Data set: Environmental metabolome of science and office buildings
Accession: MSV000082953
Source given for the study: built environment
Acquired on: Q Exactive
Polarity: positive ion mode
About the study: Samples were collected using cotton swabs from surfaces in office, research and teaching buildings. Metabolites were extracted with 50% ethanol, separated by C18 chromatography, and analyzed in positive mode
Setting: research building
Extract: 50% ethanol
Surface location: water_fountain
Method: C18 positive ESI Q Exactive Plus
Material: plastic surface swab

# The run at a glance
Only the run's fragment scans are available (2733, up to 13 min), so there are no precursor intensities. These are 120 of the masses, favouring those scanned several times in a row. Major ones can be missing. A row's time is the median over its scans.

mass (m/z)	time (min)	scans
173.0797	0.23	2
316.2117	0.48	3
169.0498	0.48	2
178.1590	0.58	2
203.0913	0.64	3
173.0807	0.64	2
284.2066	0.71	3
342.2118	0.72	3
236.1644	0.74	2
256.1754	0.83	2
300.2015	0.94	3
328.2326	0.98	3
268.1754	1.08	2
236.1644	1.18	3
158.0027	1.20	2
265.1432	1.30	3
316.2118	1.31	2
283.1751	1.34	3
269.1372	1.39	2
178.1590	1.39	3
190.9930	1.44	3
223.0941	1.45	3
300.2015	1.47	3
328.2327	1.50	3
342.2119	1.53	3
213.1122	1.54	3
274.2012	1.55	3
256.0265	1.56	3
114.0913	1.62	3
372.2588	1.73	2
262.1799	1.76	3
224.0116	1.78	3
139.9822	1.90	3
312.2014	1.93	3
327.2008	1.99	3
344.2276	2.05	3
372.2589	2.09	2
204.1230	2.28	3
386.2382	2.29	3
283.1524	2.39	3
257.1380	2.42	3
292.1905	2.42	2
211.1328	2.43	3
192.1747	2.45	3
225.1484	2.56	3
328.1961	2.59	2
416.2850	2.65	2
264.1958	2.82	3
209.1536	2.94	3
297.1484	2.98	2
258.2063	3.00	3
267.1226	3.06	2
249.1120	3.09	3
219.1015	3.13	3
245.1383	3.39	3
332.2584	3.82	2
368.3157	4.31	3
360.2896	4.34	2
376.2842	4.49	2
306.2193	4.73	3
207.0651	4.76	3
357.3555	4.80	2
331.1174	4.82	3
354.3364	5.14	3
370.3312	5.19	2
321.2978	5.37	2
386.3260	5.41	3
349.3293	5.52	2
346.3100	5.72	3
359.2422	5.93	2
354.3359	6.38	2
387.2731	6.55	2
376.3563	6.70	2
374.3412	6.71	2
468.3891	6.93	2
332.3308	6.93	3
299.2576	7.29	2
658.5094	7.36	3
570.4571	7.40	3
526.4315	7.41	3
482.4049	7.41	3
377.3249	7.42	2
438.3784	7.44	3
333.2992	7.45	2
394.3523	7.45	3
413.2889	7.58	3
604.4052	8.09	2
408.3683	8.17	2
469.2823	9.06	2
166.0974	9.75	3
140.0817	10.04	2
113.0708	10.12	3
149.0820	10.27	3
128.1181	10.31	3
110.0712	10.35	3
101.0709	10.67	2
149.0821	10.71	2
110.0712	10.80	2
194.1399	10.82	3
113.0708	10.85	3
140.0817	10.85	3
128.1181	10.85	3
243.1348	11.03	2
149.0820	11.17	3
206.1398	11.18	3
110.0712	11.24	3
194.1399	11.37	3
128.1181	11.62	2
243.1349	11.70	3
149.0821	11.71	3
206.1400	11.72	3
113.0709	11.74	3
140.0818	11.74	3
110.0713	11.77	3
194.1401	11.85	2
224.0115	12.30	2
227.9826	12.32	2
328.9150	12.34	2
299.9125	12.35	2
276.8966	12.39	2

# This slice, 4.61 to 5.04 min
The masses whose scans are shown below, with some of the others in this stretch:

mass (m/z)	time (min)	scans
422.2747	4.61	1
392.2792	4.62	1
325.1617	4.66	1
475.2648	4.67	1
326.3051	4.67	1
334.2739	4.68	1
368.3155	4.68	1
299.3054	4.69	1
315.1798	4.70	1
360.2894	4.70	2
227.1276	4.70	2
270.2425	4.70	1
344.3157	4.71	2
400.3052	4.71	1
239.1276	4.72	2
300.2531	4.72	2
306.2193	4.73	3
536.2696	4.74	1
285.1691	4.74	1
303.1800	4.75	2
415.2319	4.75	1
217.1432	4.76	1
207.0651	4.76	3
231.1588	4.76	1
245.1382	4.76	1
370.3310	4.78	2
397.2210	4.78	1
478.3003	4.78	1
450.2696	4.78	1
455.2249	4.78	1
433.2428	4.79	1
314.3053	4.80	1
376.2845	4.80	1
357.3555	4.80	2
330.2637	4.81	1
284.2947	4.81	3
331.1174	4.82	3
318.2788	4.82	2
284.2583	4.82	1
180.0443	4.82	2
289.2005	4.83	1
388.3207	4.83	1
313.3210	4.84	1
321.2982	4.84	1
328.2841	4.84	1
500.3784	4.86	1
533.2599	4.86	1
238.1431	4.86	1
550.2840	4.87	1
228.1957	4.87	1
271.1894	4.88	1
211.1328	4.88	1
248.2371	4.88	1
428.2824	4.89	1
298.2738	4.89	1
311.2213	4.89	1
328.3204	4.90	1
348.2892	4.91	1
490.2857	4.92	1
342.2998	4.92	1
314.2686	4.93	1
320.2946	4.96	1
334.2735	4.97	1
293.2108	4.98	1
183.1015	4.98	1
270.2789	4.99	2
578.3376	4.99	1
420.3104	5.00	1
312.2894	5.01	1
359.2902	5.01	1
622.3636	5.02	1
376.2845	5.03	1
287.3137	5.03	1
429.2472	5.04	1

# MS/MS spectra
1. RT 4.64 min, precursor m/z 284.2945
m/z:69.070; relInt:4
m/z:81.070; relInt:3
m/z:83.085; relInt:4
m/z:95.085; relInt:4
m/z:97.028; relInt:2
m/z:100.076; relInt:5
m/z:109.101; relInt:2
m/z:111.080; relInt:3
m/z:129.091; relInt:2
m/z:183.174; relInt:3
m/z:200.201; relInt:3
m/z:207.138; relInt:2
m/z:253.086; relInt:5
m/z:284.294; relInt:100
Ion formula probably C18H38NO+.
Peak assignments: m/z 284.294 precursor; m/z 200.201 C12H26NO+ (C6H12 lost); m/z 183.174 C12H23O+ (C6H15N lost); m/z 111.080 C7H11O+; m/z 109.101 C8H13+; m/z 100.076 C5H10NO+ (C13H28 lost); m/z 95.085 C7H11+; m/z 83.085 C6H11+; m/z 81.070 C6H9+; m/z 69.070 C5H9+

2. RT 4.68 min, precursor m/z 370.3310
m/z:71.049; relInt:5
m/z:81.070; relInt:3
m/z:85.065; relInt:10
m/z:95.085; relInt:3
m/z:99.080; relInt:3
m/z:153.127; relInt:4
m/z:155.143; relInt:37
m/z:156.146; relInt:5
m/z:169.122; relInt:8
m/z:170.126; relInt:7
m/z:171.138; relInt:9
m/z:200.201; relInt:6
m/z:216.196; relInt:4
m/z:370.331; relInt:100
Ion formula probably C22H44NO3+.
Peak assignments: m/z 370.331 precursor; m/z 216.196 C12H26NO2+ (C10H18O lost); m/z 200.201 C12H26NO+ (C10H18O2 lost); m/z 171.138 C10H19O2+ (C12H25NO lost); m/z 169.122 C10H17O2+; m/z 155.143 C10H19O+; m/z 153.127 C10H17O+; m/z 99.080 C6H11O+; m/z 95.085 C7H11+; m/z 85.065 C5H9O+; m/z 81.070 C6H9+; m/z 71.049 C4H7O+

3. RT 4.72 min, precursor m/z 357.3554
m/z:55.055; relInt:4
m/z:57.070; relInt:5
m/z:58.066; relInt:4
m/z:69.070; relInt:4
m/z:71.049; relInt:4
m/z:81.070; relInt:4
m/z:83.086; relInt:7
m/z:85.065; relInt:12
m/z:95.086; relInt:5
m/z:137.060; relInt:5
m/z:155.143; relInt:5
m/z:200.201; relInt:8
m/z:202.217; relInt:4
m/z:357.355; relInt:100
Low-mass fragments fit 155.143 C10H19O+, 95.086 C7H11+, 85.065 C5H9O+, 83.086 C6H11+, 81.070 C6H9+, 71.049 C4H7O+, 69.070 C5H9+, 58.066 C3H8N+, 57.070 C4H9+, 55.055 C4H7+. No formula scored well. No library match.

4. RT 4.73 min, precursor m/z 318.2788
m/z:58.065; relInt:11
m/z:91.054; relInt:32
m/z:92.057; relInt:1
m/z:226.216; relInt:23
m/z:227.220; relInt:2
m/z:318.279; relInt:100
The ion is C21H36NO+. Likely class: Benzene and substituted derivatives.
Peak assignments: m/z 318.279 precursor; m/z 226.216 C14H28NO+ (C7H8 lost); m/z 91.054 C7H7+; m/z 58.065 C3H8N+

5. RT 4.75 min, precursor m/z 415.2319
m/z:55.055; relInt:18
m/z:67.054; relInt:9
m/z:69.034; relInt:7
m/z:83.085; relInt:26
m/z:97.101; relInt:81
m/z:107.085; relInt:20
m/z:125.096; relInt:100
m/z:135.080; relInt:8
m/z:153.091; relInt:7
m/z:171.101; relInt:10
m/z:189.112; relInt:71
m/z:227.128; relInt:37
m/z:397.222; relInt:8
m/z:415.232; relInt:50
The ion is C21H35O8+.
Peak assignments: m/z 415.232 precursor; m/z 397.222 C21H33O7+ (H2O lost); m/z 227.128 C12H19O4+ (C9H16O4 lost); m/z 189.112 C9H17O4+; m/z 171.101 C9H15O3+; m/z 153.091 C9H13O2+; m/z 135.080 C9H11O+; m/z 125.096 C8H13O+; m/z 107.085 C8H11+; m/z 97.101 C7H13+; m/z 83.085 C6H11+; m/z 69.034 C4H5O+; m/z 67.054 C5H7+; m/z 55.055 C4H7+

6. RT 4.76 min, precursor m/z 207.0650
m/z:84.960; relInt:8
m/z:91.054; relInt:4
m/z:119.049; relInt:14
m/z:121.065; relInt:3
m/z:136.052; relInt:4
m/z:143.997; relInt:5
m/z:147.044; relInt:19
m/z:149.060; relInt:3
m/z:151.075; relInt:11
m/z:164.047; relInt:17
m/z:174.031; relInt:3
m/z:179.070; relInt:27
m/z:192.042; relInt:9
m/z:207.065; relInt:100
The ion is C11H11O4+.
Peak assignments: m/z 207.065 precursor; m/z 192.042 C10H8O4+•; m/z 179.070 C10H11O3+ (CO lost); m/z 174.031 C10H6O3+•; m/z 164.047 C9H8O3+•; m/z 151.075 C9H11O2+ (C2O2 lost); m/z 149.060 C9H9O2+ (C2H2O2 lost); m/z 147.044 C9H7O2+ (C2H4O2 lost); m/z 136.052 C8H8O2+•; m/z 121.065 C8H9O+ (C3H2O3 lost); m/z 119.049 C8H7O+ (C3H4O3 lost); m/z 91.054 C7H7+ (C4H4O4 lost)

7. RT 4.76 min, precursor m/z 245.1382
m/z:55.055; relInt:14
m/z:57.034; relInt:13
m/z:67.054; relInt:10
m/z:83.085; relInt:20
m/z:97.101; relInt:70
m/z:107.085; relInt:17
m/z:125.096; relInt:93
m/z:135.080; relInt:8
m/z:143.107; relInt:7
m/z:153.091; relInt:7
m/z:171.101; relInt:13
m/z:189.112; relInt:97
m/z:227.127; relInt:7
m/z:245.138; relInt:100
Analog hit: Diethyl 2-methyl-3-oxosuccinate | CCOC(=O)C(=O)C(C)C(=O)OCC | [M+H]+ | delta +42.0470 | +C3H6. 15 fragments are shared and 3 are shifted. So [M+H]+ of C12H20O5. Treat the relationship as a lead only.
Peak assignments: m/z 245.138 precursor; m/z 189.112 C9H17O4+ (C3H4O lost); m/z 171.101 C9H15O3+ (C3H6O2 lost); m/z 153.091 C9H13O2+ (C3H8O3 lost); m/z 135.080 C9H11O+; m/z 125.096 C8H13O+ (C4H8O4 lost); m/z 107.085 C8H11+ (C4H10O5 lost); m/z 97.101 C7H13+ (C5H8O5 lost); m/z 83.085 C6H11+ (C6H10O5 lost); m/z 67.054 C5H7+ (C7H14O5 lost); m/z 57.034 C3H5O+ (C9H16O4 lost); m/z 55.055 C4H7+ (C8H14O5 lost)

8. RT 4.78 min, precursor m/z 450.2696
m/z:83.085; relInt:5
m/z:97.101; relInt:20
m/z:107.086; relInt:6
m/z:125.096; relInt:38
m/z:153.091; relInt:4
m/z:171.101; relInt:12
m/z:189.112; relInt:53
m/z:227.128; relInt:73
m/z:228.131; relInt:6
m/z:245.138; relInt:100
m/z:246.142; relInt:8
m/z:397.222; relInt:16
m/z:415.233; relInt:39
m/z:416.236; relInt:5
Ion formula probably C21H40NO9+.
Peak assignments: m/z 415.233 C21H35O8+ (H2O + NH3 lost); m/z 397.222 C21H33O7+ (2 H2O + NH3 lost); m/z 245.138 C12H21O5+; m/z 227.128 C12H19O4+; m/z 189.112 C9H17O4+; m/z 171.101 C9H15O3+; m/z 153.091 C9H13O2+; m/z 125.096 C8H13O+; m/z 107.086 C8H11+; m/z 97.101 C7H13+; m/z 83.085 C6H11+

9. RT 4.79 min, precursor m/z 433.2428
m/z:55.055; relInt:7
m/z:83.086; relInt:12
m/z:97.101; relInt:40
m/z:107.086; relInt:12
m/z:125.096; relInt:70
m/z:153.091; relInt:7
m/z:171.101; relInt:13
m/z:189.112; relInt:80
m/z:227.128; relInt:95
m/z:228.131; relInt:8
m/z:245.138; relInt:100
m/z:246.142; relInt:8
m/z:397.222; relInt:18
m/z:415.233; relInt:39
Ion formula probably C21H37O9+.
Peak assignments: m/z 415.233 C21H35O8+ (H2O lost); m/z 397.222 C21H33O7+ (2 H2O lost); m/z 245.138 C12H21O5+ (C9H16O4 lost); m/z 227.128 C12H19O4+; m/z 189.112 C9H17O4+; m/z 171.101 C9H15O3+; m/z 153.091 C9H13O2+; m/z 125.096 C8H13O+; m/z 107.086 C8H11+; m/z 97.101 C7H13+; m/z 83.086 C6H11+; m/z 55.055 C4H7+

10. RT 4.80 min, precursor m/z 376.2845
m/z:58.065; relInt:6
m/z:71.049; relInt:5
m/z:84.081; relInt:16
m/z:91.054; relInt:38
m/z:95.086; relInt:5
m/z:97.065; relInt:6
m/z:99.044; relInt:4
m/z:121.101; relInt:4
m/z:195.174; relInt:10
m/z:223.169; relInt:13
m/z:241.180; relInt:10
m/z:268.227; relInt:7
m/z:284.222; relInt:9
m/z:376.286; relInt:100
The ion is C23H38NO3+.
Peak assignments: m/z 376.286 precursor; m/z 284.222 C16H30NO3+ (C7H8 lost); m/z 268.227 C16H30NO2+ (C7H8O lost); m/z 241.180 C14H25O3+ (C9H13N lost); m/z 223.169 C14H23O2+ (C9H15NO lost); m/z 195.174 C13H23O+ (C10H15NO2 lost); m/z 121.101 C9H13+; m/z 99.044 C5H7O2+; m/z 97.065 C6H9O+; m/z 95.086 C7H11+; m/z 91.054 C7H7+; m/z 84.081 C5H10N+; m/z 71.049 C4H7O+; m/z 58.065 C3H8N+

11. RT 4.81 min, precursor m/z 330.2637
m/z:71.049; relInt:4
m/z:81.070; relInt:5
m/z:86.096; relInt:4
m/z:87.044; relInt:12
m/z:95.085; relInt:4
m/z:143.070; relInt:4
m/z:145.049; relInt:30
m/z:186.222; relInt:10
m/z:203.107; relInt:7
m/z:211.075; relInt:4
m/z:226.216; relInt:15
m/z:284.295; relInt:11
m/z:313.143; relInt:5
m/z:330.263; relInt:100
The ion is C18H36NO4+.
Peak assignments: m/z 330.263 precursor; m/z 226.216 C14H28NO+ (C4H8O3 lost); m/z 186.222 C12H28N+ (C6H8O4 lost); m/z 145.049 C6H9O4+ (C12H27N lost); m/z 143.070 C7H11O3+ (C11H25NO lost); m/z 95.085 C7H11+; m/z 87.044 C4H7O2+; m/z 86.096 C5H12N+; m/z 81.070 C6H9+; m/z 71.049 C4H7O+

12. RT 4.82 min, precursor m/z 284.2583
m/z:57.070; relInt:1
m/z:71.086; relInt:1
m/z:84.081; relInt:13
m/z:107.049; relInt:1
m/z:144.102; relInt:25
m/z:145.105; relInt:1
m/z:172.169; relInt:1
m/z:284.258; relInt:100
The ion is C17H34NO2+.
Peak assignments: m/z 284.258 precursor; m/z 144.102 C7H14NO2+ (C10H20 lost); m/z 84.081 C5H10N+; m/z 57.070 C4H9+

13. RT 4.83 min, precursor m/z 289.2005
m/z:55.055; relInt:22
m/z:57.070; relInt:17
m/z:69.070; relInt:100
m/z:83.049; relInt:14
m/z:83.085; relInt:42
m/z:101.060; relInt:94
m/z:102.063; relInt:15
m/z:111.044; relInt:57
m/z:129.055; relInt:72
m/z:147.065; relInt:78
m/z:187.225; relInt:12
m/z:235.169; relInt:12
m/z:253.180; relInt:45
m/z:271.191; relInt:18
Ion C15H29O5+, likely [M+H]+ of C15H28O5; structure open.
Ranked candidates for C15H28O5 [M+H]+: 0.25 6-(9-hydroxynonoxy)-6-oxohexanoic acid, O=C(O)CCCCC(=O)OCCCCCCCCCO; 0.75 not listed
Peak assignments: m/z 271.191 C15H27O4+ (H2O lost); m/z 253.180 C15H25O3+ (2 H2O lost); m/z 235.169 C15H23O2+ (3 H2O lost); m/z 147.065 C6H11O4+ (C9H18O lost); m/z 129.055 C6H9O3+ (C9H20O2 lost); m/z 111.044 C6H7O2+; m/z 101.060 C5H9O2+ (C10H20O3 lost); m/z 83.085 C6H11+; m/z 83.049 C5H7O+; m/z 69.070 C5H9+; m/z 57.070 C4H9+; m/z 55.055 C4H7+

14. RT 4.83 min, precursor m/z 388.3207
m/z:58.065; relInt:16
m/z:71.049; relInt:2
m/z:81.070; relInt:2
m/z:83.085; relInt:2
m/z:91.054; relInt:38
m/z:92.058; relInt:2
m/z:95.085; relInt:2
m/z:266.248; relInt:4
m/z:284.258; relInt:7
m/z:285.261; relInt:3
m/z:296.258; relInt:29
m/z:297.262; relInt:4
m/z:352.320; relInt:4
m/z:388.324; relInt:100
Candidate ion formulas, none certain: C25H42NO2+ 0.80. If right, neutral C25H41NO2, [M+H]+. If C25H42NO2+: assigned ions: 296.258 C18H34NO2+, 284.258 C17H34NO2+, 266.248 C17H32NO+, 95.085 C7H11+, 91.054 C7H7+, 83.085 C6H11+, 81.070 C6H9+, 71.049 C4H7O+, 58.065 C3H8N+. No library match.

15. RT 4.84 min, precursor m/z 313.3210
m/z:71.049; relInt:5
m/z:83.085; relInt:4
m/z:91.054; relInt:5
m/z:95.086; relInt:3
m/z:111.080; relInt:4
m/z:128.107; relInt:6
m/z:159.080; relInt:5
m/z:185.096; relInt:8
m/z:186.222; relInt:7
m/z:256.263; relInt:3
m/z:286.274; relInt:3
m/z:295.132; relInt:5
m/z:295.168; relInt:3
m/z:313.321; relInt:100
Low-mass fragments fit 128.107 C7H14NO+, 111.080 C7H11O+, 95.086 C7H11+, 91.054 C7H7+, 83.085 C6H11+, 71.049 C4H7O+. Commonly read as 91.054 (benzyl or tropylium), though other structures fit. No formula scored well. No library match.

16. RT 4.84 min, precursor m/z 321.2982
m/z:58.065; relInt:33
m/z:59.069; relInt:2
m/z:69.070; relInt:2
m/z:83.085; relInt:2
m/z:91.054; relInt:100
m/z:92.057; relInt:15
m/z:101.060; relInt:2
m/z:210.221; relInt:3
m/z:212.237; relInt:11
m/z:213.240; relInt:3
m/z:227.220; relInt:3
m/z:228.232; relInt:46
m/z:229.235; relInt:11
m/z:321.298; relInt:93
The ion is C21H38NO+. The selected precursor is its M+1 isotope peak.

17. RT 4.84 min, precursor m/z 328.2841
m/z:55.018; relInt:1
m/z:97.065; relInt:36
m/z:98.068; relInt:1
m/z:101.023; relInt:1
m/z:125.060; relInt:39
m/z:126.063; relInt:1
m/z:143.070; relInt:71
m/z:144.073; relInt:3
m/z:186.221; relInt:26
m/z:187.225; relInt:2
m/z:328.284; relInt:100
The ion is C19H38NO3+.
Peak assignments: m/z 328.284 precursor; m/z 186.221 C12H28N+ (C7H10O3 lost); m/z 143.070 C7H11O3+ (C12H27N lost); m/z 125.060 C7H9O2+; m/z 97.065 C6H9O+

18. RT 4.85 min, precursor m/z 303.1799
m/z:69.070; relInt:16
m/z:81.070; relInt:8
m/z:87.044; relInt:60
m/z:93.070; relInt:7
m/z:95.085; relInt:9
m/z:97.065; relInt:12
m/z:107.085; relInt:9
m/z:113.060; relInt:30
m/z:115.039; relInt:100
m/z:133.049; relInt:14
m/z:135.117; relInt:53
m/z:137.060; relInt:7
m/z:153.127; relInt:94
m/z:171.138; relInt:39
Ion C15H27O6+, likely [M+H]+ of C15H26O6; structure open.
Peak assignments: m/z 171.138 C10H19O2+ (C5H8O4 lost); m/z 153.127 C10H17O+ (C5H10O5 lost); m/z 137.060 C8H9O2+; m/z 135.117 C10H15+ (C5H12O6 lost); m/z 133.049 C5H9O4+ (C10H18O2 lost); m/z 115.039 C5H7O3+ (C10H20O3 lost); m/z 113.060 C6H9O2+ (C9H18O4 lost); m/z 107.085 C8H11+ (C7H16O6 lost); m/z 97.065 C6H9O+; m/z 95.085 C7H11+; m/z 93.070 C7H9+; m/z 87.044 C4H7O2+; m/z 81.070 C6H9+; m/z 69.070 C5H9+

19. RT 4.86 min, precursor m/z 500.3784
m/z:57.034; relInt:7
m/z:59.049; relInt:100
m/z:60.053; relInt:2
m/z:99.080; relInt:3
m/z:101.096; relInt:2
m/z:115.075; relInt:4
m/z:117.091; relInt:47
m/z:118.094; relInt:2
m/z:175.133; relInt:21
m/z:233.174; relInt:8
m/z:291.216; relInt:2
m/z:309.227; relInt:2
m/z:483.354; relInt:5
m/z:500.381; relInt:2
[M+NH4]+ of C24H50O9, probably PPG (8), CC(O)COC(C)COC(C)COC(C)COC(C)COC(C)COC(C)COC(C)CO.
Ranked candidates for C24H50O9 [M+NH4]+: 0.72 PPG (8), CC(O)COC(C)COC(C)COC(C)COC(C)COC(C)COC(C)COC(C)CO; 0.06 CC(O)COC(C)COC(C)COC(C)COCC(C)OCC(C)OCC(C)OCC(C)O; 0.22 not listed
Peak assignments: m/z 500.381 precursor; m/z 483.354 C24H51O9+ (NH3 lost); m/z 233.174 C12H25O4+; m/z 175.133 C9H19O3+; m/z 117.091 C6H13O2+; m/z 115.075 C6H11O2+; m/z 59.049 C3H7O+; m/z 57.034 C3H5O+

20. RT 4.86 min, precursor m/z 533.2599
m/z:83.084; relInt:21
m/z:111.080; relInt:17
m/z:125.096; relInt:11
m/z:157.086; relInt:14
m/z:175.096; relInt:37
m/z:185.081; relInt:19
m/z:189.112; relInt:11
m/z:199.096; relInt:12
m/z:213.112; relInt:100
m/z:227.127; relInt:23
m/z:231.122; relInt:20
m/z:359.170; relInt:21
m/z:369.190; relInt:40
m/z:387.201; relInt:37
Ion formula probably C25H41O12+.
Peak assignments: m/z 387.201 C19H31O8+ (C6H10O4 lost); m/z 369.190 C19H29O7+ (C6H12O5 lost); m/z 359.170 C17H27O8+ (C8H14O4 lost); m/z 231.122 C11H19O5+; m/z 227.127 C12H19O4+; m/z 213.112 C11H17O4+; m/z 199.096 C10H15O4+; m/z 189.112 C9H17O4+; m/z 185.081 C9H13O4+; m/z 175.096 C8H15O4+; m/z 157.086 C8H13O3+; m/z 125.096 C8H13O+; m/z 111.080 C7H11O+; m/z 83.084 C6H11+

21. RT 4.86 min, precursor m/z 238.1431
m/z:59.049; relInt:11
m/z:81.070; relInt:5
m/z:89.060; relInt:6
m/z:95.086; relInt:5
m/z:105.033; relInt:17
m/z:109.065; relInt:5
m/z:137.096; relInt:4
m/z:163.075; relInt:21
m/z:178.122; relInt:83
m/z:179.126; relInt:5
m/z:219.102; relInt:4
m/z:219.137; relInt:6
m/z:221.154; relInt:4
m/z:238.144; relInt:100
The ion is C13H20NO3+.
Peak assignments: m/z 238.144 precursor; m/z 178.122 C11H16NO+ (C2H4O2 lost); m/z 163.075 C10H11O2+ (C3H9NO lost); m/z 137.096 C9H13O+ (C4H7NO2 lost); m/z 109.065 C7H9O+ (C6H11NO2 lost); m/z 105.033 C7H5O+ (C6H15NO2 lost); m/z 95.086 C7H11+ (C6H9NO3 lost); m/z 81.070 C6H9+ (C7H11NO3 lost); m/z 59.049 C3H7O+ (C10H13NO2 lost)

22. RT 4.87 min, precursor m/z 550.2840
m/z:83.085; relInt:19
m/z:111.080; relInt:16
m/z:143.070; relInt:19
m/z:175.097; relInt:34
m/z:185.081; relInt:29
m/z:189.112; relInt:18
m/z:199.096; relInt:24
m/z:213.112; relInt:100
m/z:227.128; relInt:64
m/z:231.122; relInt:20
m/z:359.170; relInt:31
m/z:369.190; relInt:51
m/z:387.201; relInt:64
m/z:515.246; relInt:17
Neutral losses: H2O + NH3 to 515.246. Low-mass fragments fit 143.070 C7H11O3+, 111.080 C7H11O+, 83.085 C6H11+. No formula scored well. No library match.

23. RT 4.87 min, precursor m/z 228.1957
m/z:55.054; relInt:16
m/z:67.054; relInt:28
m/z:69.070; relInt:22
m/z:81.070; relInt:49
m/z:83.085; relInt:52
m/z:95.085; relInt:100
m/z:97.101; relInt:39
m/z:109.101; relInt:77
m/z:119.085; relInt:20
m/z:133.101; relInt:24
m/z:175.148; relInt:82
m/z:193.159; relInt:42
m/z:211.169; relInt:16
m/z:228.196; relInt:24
The ion is C13H26NO2+.
Peak assignments: m/z 228.196 precursor; m/z 211.169 C13H23O2+ (NH3 lost); m/z 193.159 C13H21O+ (H2O + NH3 lost); m/z 175.148 C13H19+ (2 H2O + NH3 lost); m/z 133.101 C10H13+; m/z 119.085 C9H11+; m/z 109.101 C8H13+ (C5H13NO2 lost); m/z 97.101 C7H13+ (C6H13NO2 lost); m/z 95.085 C7H11+ (C6H15NO2 lost); m/z 83.085 C6H11+ (C7H15NO2 lost); m/z 81.070 C6H9+ (C7H17NO2 lost); m/z 69.070 C5H9+ (C8H17NO2 lost); m/z 67.054 C5H7+ (C8H19NO2 lost); m/z 55.054 C4H7+ (C9H19NO2 lost)

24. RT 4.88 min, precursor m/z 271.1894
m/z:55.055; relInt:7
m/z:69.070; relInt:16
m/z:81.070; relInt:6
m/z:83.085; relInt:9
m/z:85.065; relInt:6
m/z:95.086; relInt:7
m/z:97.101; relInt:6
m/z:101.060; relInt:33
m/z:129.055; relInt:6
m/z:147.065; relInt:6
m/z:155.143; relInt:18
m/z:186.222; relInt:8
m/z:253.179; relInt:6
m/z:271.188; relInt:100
Appears at about the same time as scan 13, and together they fit one molecule, C15H28O5, as [M+H]+ there and [M+H-H2O]+ here. Going by this scan only: Neutral losses: H2O to 253.179. Candidate ion formulas, none certain: C15H27O4+ 0.82. If right, neutral C15H26O4, [M+H]+. If C15H27O4+: assigned product ions: 253.179 C15H25O3+, 155.143 C10H19O+, 147.065 C6H11O4+, 129.055 C6H9O3+, 101.060 C5H9O2+, 97.101 C7H13+, 95.086 C7H11+, 85.065 C5H9O+, 83.085 C6H11+, 81.070 C6H9+, 69.070 C5H9+, 55.055 C4H7+. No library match. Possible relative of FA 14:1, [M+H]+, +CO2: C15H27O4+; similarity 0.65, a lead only.

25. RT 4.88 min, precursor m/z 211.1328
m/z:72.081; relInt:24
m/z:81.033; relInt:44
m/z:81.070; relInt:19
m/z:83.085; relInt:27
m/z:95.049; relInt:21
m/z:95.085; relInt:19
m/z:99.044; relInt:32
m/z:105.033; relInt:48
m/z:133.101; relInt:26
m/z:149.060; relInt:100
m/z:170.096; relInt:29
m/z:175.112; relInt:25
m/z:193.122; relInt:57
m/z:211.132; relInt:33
The ion is C12H19O3+.
Peak assignments: m/z 211.132 precursor; m/z 193.122 C12H17O2+ (H2O lost); m/z 175.112 C12H15O+ (2 H2O lost); m/z 149.060 C9H9O2+; m/z 133.101 C10H13+ (C2H6O3 lost); m/z 105.033 C7H5O+; m/z 99.044 C5H7O2+ (C7H12O lost); m/z 95.085 C7H11+ (C5H8O3 lost); m/z 95.049 C6H7O+ (C6H12O2 lost); m/z 83.085 C6H11+ (C6H8O3 lost); m/z 81.070 C6H9+ (C6H10O3 lost); m/z 81.033 C5H5O+ (C7H14O2 lost)

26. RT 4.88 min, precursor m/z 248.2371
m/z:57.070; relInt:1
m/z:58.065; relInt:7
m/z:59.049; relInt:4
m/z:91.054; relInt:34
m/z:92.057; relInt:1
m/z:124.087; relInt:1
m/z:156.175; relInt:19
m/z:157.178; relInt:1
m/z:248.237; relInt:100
The ion is C17H30N+.
Peak assignments: m/z 248.237 precursor; m/z 156.175 C10H22N+ (C7H8 lost); m/z 91.054 C7H7+ (C10H23N lost); m/z 58.065 C3H8N+ (C14H22 lost)

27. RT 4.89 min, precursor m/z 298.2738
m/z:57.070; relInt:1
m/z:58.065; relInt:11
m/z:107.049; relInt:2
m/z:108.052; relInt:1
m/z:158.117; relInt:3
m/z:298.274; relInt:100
Ion C18H36NO2+, likely [M+H]+ of C18H35NO2; structure open.
Peak assignments: m/z 298.274 precursor; m/z 158.117 C8H16NO2+ (C10H20 lost); m/z 107.049 C7H7O+; m/z 58.065 C3H8N+; m/z 57.070 C4H9+

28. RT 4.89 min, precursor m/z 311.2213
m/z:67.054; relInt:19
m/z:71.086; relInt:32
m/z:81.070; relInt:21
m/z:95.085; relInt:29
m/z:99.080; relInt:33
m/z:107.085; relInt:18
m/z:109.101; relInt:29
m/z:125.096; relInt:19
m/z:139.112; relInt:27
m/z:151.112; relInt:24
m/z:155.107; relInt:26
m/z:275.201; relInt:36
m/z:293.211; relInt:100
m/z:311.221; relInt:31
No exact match. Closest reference: 8-hydroxy-8-(3-octyloxiran-2-yl)octanoic acid, CCCCCCCCC1OC1C(O)CCCCCCC(=O)O ([M+H-H2O]+ 297.2424), shifted by +13.9793 (+O -H2). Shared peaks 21, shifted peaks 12. Ion formula C18H31O4+. Treat the relationship as a lead only.
Peak assignments: m/z 311.221 precursor; m/z 293.211 C18H29O3+ (H2O lost); m/z 275.201 C18H27O2+ (2 H2O lost); m/z 155.107 C9H15O2+ (C9H16O2 lost); m/z 151.112 C10H15O+ (C8H16O3 lost); m/z 125.096 C8H13O+ (C10H18O3 lost); m/z 109.101 C8H13+; m/z 107.085 C8H11+; m/z 99.080 C6H11O+; m/z 95.085 C7H11+; m/z 81.070 C6H9+; m/z 71.086 C5H11+; m/z 67.054 C5H7+

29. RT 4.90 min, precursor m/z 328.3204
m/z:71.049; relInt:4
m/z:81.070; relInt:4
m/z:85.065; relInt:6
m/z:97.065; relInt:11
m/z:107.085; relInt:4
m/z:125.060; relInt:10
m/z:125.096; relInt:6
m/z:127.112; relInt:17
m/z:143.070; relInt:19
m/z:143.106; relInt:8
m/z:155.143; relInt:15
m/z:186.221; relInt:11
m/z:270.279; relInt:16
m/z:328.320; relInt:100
Ion formula probably C20H42NO2+.
Peak assignments: m/z 328.320 precursor; m/z 270.279 C17H36NO+ (C3H6O lost); m/z 186.221 C12H28N+ (C8H14O2 lost); m/z 155.143 C10H19O+ (C10H23NO lost); m/z 143.106 C8H15O2+ (C12H27N lost); m/z 127.112 C8H15O+; m/z 125.096 C8H13O+; m/z 107.085 C8H11+; m/z 97.065 C6H9O+; m/z 85.065 C5H9O+; m/z 81.070 C6H9+; m/z 71.049 C4H7O+

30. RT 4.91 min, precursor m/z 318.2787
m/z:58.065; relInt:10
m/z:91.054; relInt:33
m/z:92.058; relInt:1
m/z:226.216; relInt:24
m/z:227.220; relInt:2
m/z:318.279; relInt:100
The ion is C21H36NO+.
Peak assignments: m/z 318.279 precursor; m/z 226.216 C14H28NO+ (C7H8 lost); m/z 91.054 C7H7+; m/z 58.065 C3H8N+

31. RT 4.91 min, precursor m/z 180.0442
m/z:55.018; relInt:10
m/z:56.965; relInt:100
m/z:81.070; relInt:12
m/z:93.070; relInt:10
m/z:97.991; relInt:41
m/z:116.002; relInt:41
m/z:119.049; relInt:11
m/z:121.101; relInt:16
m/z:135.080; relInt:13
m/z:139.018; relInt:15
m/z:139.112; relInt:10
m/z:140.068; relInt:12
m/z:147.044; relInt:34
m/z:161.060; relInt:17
Low-mass fragments fit 55.018 C3H3O+. No formula scored well. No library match.

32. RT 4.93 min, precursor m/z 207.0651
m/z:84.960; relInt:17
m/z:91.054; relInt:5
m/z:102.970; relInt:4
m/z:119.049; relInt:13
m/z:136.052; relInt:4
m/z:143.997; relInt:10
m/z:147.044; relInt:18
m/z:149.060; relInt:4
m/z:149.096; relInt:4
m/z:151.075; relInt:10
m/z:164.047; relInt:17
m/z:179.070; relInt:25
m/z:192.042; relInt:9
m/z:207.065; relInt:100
Ion C11H11O4+, likely [M+H]+ of C11H10O4; structure open.
Peak assignments: m/z 207.065 precursor; m/z 192.042 C10H8O4+•; m/z 179.070 C10H11O3+ (CO lost); m/z 164.047 C9H8O3+•; m/z 151.075 C9H11O2+ (C2O2 lost); m/z 149.060 C9H9O2+ (C2H2O2 lost); m/z 147.044 C9H7O2+ (C2H4O2 lost); m/z 136.052 C8H8O2+•; m/z 119.049 C8H7O+ (C3H4O3 lost); m/z 91.054 C7H7+ (C4H4O4 lost)

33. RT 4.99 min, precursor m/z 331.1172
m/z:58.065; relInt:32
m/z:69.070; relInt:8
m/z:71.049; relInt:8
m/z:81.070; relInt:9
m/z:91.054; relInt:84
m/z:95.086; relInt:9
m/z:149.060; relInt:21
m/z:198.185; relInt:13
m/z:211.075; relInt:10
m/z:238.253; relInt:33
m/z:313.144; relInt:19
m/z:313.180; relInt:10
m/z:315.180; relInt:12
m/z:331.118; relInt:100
Ion formula probably C18H19O6+.
Peak assignments: m/z 331.118 precursor; m/z 211.075 C14H11O2+ (C4H8O4 lost); m/z 149.060 C9H9O2+ (C9H10O4 lost); m/z 95.086 C7H11+; m/z 91.054 C7H7+; m/z 81.070 C6H9+; m/z 71.049 C4H7O+; m/z 69.070 C5H9+

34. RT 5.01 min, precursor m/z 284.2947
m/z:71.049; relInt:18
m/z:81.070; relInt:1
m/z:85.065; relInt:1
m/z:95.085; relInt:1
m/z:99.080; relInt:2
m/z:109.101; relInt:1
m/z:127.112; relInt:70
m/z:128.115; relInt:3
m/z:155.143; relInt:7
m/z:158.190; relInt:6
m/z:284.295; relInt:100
The ion is C18H38NO+.
Peak assignments: m/z 284.295 precursor; m/z 158.190 C10H24N+ (C8H14O lost); m/z 155.143 C10H19O+ (C8H19N lost); m/z 127.112 C8H15O+ (C10H23N lost); m/z 71.049 C4H7O+

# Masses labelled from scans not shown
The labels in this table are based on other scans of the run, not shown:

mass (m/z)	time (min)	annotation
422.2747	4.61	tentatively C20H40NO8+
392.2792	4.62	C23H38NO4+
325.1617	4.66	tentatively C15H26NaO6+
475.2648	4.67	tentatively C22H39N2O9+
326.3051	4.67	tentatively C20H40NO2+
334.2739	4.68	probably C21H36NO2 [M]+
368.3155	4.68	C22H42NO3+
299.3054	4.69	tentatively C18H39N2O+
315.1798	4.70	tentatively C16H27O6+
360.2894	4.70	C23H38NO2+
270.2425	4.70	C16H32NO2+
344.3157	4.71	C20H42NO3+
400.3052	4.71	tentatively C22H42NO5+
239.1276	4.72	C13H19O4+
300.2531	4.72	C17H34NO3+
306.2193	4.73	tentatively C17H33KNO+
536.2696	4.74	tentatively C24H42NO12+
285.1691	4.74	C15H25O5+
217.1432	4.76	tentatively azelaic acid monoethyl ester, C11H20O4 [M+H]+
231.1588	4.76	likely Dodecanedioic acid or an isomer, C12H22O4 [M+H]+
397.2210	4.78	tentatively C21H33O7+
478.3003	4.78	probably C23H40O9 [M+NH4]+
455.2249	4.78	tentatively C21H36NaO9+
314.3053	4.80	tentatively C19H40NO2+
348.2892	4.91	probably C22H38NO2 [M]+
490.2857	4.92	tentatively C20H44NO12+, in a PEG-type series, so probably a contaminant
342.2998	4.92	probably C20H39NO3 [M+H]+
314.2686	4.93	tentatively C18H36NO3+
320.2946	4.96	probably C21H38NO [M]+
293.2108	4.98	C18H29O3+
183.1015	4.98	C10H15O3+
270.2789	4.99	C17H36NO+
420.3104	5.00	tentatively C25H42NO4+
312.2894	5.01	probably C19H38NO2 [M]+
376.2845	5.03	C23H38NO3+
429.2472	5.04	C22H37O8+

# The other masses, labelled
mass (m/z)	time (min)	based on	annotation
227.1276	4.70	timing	probably [M+H-H2O]+ of the molecule that gives 245.1382 (C12H20O5)
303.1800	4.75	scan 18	probably C15H26O6 [M+H]+
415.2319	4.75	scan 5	C21H35O8+
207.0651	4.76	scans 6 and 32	probably C11H10O4 [M+H]+
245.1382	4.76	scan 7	probably C12H20O5 [M+H]+
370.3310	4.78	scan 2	tentatively C22H44NO3+
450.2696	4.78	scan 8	tentatively C21H40NO9+
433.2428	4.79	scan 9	tentatively C21H37O9+
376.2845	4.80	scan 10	C23H38NO3+
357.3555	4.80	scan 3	unknown
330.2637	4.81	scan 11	C18H36NO4+
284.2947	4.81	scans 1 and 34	tentatively C18H38NO+
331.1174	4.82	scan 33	tentatively C18H19O6+
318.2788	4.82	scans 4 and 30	C21H36NO+
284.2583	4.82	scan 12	C17H34NO2+
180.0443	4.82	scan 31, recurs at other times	unknown (perhaps background, or a peak's tail)
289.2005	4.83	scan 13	probably C15H28O5 [M+H]+
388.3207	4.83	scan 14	unknown
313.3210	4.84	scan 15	unknown
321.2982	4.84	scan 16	perhaps an isotope peak of C21H38NO+
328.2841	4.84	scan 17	C19H38NO3+
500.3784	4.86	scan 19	likely PPG (8), C24H50O9 [M+NH4]+, usually a lab contaminant
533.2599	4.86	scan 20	tentatively C25H41O12+
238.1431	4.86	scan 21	C13H20NO3+
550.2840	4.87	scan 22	unknown
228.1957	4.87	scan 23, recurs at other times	C13H26NO2+ (perhaps background, or a peak's tail)
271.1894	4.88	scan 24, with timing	probably [M+H-H2O]+ of the molecule that gives 289.2005 (C15H28O5)
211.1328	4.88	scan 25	C12H19O3+
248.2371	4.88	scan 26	C17H30N+
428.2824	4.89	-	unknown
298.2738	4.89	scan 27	probably C18H35NO2 [M+H]+
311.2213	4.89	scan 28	C18H31O4+
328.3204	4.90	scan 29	tentatively C20H42NO2+
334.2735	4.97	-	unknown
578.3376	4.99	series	probably a PEG-type polymer or detergent, one of a series with steps of C2H4O
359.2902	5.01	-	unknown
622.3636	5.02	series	probably a PEG-type polymer or detergent, one of a series with steps of C2H4O
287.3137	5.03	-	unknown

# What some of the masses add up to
- At 4.76 min, 2 masses probably come from one molecule, C12H20O5: 245.1382 [M+H]+ and 227.1276 [M+H-H2O]+.
- At 4.83 min, 2 masses probably come from one molecule, C15H28O5: 289.2005 [M+H]+ and 271.1894 [M+H-H2O]+.